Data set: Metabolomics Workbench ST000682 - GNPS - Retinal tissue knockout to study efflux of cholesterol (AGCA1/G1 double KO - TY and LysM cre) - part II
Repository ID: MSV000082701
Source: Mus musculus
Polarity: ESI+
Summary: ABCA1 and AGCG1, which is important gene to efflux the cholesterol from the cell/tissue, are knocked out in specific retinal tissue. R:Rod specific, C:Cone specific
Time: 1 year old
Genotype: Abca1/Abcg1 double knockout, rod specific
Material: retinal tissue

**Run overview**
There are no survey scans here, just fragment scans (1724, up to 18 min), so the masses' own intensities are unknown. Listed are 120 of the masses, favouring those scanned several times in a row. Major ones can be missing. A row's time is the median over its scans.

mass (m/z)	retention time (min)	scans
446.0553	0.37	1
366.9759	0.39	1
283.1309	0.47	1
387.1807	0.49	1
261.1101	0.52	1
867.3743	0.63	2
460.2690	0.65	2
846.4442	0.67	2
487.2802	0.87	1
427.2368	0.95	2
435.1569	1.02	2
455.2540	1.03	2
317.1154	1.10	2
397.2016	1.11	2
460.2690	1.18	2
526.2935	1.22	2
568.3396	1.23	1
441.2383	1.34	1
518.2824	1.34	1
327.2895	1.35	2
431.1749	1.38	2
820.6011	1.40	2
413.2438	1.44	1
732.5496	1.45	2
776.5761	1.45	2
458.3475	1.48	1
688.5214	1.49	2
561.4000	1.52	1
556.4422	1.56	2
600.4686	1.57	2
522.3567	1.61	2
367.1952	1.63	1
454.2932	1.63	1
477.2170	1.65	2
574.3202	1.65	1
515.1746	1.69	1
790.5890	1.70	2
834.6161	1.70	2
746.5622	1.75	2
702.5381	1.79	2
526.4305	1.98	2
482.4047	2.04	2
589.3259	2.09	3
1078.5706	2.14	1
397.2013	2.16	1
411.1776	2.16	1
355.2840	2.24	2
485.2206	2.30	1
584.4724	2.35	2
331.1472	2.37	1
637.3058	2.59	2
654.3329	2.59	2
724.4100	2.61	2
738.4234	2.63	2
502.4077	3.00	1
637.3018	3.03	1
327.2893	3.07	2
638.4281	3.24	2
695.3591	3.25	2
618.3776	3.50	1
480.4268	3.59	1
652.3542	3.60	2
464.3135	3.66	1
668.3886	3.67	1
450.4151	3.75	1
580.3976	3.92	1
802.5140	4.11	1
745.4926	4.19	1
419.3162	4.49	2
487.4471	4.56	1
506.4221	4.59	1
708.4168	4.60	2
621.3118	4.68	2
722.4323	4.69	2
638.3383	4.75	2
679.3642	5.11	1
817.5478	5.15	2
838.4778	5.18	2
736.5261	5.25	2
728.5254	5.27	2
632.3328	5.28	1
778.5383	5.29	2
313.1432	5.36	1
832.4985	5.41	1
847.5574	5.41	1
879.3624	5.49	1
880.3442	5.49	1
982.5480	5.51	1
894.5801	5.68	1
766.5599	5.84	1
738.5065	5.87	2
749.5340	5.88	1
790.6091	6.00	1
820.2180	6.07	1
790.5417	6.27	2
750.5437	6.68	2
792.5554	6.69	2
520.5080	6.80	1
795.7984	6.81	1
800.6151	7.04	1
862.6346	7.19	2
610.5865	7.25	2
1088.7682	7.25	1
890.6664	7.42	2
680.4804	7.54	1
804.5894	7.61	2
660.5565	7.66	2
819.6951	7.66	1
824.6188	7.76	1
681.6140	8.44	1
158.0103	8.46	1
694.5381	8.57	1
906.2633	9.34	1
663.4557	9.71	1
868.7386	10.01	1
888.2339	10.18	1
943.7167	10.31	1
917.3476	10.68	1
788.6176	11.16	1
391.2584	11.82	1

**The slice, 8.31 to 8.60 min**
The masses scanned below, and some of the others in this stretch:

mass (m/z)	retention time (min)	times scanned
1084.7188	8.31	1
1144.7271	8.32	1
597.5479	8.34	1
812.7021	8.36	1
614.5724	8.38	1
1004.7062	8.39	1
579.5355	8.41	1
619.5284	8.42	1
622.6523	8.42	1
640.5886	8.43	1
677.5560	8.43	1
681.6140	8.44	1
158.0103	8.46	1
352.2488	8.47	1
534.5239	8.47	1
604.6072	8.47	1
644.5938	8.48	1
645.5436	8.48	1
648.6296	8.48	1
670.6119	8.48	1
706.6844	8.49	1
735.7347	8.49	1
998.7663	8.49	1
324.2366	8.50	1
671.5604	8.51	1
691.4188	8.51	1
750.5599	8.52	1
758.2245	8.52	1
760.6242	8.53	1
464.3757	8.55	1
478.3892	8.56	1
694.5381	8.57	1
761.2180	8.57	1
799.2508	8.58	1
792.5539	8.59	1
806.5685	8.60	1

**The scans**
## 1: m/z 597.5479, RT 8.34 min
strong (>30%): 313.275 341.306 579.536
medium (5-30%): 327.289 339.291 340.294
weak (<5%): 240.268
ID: Likely formula C37H72O5 ([M+H]+, ion C37H73O5+).
Assigned peaks:
313.275: C19H37O3+
327.289: C20H39O3+
339.291: C21H39O3+
341.306: C21H41O3+
579.536: C37H71O4+ loss of H2O

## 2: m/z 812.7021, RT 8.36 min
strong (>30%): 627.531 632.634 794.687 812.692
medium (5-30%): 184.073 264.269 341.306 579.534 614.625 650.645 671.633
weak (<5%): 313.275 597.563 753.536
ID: Likely formula C48H93NO8 ([M+H]+, ion C48H94NO8+). Class: Sphingolipids.
Assigned peaks:
264.269: C18H34N+
341.306: C21H41O3+
579.534: C37H71O4+
614.625: C42H80NO+
632.634: C42H82NO2+
650.645: C42H84NO3+
671.633: C45H83O3+
794.687: C48H92NO7+ loss of H2O
812.692: precursor

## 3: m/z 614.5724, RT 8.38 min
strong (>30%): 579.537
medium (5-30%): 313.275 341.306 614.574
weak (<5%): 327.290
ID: Elutes with scan 1, and together they fit one molecule, C37H72O5, as [M+H]+ there and [M+NH4]+ here. The ion is then C37H76NO5+.
Assigned peaks:
313.275: C19H37O3+
341.306: C21H41O3+
579.537: C37H71O4+ loss of H2O + NH3
614.574: precursor

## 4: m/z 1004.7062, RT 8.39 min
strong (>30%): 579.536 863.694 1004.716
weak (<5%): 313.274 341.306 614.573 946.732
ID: Ion formula probably C61H99NO8P+. A better scan would help confirm this.
Assigned peaks:
313.274: C19H37O3+
341.306: C21H41O3+
579.536: C37H71O4+
614.573: C37H76NO5+
863.694: C59H91O4+
1004.716: precursor

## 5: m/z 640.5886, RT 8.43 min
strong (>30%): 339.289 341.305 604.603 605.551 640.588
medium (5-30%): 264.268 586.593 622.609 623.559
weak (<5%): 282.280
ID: The ion is C39H78NO5+. Class: Glycerolipids.
Assigned peaks:
264.268: C18H34N+
339.289: C21H39O3+
341.305: C21H41O3+
605.551: C39H73O4+ loss of H2O + NH3
623.559: C39H75O5+ loss of NH3
640.588: precursor

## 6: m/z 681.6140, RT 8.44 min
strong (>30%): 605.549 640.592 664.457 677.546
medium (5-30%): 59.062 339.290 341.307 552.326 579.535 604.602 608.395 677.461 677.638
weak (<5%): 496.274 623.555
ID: The ion is C41H81N2O5+. This ion alone may not settle the call.
Assigned peaks:
339.290: C21H39O3+
341.307: C21H41O3+
579.535: C37H71O4+
604.602: C40H78NO2+ loss of CH3NO3
605.549: C39H73O4+ loss of C2H8N2O
640.592: C39H78NO5+ loss of C2H3N

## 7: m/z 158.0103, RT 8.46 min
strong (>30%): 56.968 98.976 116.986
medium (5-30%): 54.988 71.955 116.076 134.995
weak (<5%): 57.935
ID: Reads as inorganic or metal-containing ion.

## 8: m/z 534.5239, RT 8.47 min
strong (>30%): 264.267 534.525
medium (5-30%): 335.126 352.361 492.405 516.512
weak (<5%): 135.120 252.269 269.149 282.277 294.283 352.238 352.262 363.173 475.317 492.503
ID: The ion is C35H68NO2+. Class: Sphingolipids.
Assigned peaks:
252.269: C17H34N+
264.267: C18H34N+
516.512: C35H66NO+ loss of H2O
534.525: precursor

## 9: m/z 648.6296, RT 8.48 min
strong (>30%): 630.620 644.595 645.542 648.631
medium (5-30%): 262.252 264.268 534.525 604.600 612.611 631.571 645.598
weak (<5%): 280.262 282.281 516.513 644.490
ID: Tentatively the lipid Cer 42:2;O2 (C42H81NO3, [M+H]+).
Assigned peaks:
262.252: C18H32N+
264.268: C18H34N+
282.281: C18H36NO+
534.525: C35H68NO2+
604.600: C40H78NO2+ loss of C2H4O
612.611: C42H78NO+ loss of 2 H2O
630.620: C42H80NO2+ loss of H2O
648.631: precursor

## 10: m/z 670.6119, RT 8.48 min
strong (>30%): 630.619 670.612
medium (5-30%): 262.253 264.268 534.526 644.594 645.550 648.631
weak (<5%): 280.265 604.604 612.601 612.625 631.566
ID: Appears at about the same time as scan 9, and the two masses fit one molecule, C42H81NO3, as [M+H]+ there and [M+Na]+ here. Tentatively the lipid Cer 42:2;O2 (C42H81NO3, [M+Na]+).
Assigned peaks:
262.253: C18H32N+
280.265: C18H34NO+
670.612: precursor

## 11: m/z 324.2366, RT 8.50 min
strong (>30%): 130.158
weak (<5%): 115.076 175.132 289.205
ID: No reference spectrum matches. Ranked ion formulas (unconfirmed): C19H34NOS+, score 0.30; C15H34NO6+, score 0.10. By mass alone: 130.158 C8H20N+.

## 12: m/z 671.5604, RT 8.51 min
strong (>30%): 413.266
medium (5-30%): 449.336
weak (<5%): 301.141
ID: The ion is C41H76NaO5+. This ion alone may not settle the call.

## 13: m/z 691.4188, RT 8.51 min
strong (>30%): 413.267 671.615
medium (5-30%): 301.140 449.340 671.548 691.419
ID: Ion formula probably C40H60NaO8+.
Ranked candidates for C40H60O8 [M+Na]+:
CCC(C)C(=O)c1c(O)c(CC=C(C)C)c(O)c(C(CCCCC(C)C)c2c(O)c(CCC(C)C)c(O)c(C(=O)C(C)CC)c2O)c1O (in silico), p=0.13
other, p=0.87
Assigned peaks:
301.140: C16H22NaO4+
691.419: precursor

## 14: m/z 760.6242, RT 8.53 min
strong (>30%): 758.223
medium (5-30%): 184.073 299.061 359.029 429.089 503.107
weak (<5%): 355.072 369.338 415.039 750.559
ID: Ion formula probably C43H87NO7P+.

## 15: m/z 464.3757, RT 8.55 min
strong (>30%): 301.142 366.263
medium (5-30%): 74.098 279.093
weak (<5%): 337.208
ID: Ion formula probably C28H50NO4+. A better scan would help confirm this. Some main peaks are unassigned, so the spectrum may be mixed.

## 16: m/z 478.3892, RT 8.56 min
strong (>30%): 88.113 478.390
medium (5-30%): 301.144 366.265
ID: Ion formula probably C29H52NO4+.
Assigned peaks:
88.113: C5H14N+
366.265: C21H36NO4+
478.390: precursor

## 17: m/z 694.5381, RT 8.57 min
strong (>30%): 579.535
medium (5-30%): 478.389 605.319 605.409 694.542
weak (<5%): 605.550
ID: The ion is C37H77NO8P+.

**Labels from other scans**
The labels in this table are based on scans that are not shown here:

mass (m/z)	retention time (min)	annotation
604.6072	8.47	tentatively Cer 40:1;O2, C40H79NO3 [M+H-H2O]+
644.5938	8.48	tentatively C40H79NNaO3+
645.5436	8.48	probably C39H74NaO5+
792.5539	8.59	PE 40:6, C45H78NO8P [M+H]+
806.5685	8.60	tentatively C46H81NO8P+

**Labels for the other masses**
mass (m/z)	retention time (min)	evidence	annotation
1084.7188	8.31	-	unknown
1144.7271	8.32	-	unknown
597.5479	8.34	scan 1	probably C37H72O5 [M+H]+
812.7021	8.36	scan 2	probably C48H93NO8 [M+H]+
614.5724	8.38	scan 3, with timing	probably [M+NH4]+ of the molecule that gives 597.5479 (C37H72O5)
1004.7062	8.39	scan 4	tentatively C61H99NO8P+
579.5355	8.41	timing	probably [M+H-H2O]+ of the molecule that gives 597.5479 (C37H72O5)
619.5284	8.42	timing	probably [M+Na]+ of the molecule that gives 597.5479 (C37H72O5)
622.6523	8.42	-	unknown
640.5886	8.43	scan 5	C39H78NO5+
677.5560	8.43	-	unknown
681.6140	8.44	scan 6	probably C41H81N2O5+
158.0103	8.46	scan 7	probably an inorganic or metal-containing ion
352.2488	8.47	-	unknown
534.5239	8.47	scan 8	C35H68NO2+
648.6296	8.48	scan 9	tentatively Cer 42:2;O2, C42H81NO3 [M+H]+
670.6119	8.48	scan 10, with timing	probably [M+Na]+ of the molecule that gives 648.6296 (tentatively Cer 42:2;O2)
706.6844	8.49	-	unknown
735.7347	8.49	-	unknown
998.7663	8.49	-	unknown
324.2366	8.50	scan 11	unknown
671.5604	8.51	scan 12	probably C41H76NaO5+
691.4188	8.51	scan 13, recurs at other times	tentatively C40H60NaO8+ (perhaps background, or a peak's tail)
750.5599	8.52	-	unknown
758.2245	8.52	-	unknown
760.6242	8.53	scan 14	tentatively C43H87NO7P+
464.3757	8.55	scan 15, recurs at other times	tentatively C28H50NO4+ (the spectrum may be mixed) (perhaps background, or a peak's tail)
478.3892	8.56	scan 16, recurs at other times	tentatively C29H52NO4+ (perhaps background, or a peak's tail)
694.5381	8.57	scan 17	probably C37H77NO8P+
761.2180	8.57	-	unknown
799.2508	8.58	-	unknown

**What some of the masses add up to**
- At 8.34 min, 4 masses probably come from one molecule, C37H72O5: 597.5479 [M+H]+, 619.5284 [M+Na]+, 614.5724 [M+NH4]+ and 579.5355 [M+H-H2O]+.
- At 8.48 min, 2 masses probably come from one molecule, tentatively Cer 42:2;O2 (C42H81NO3): 648.6296 [M+H]+ and 670.6119 [M+Na]+.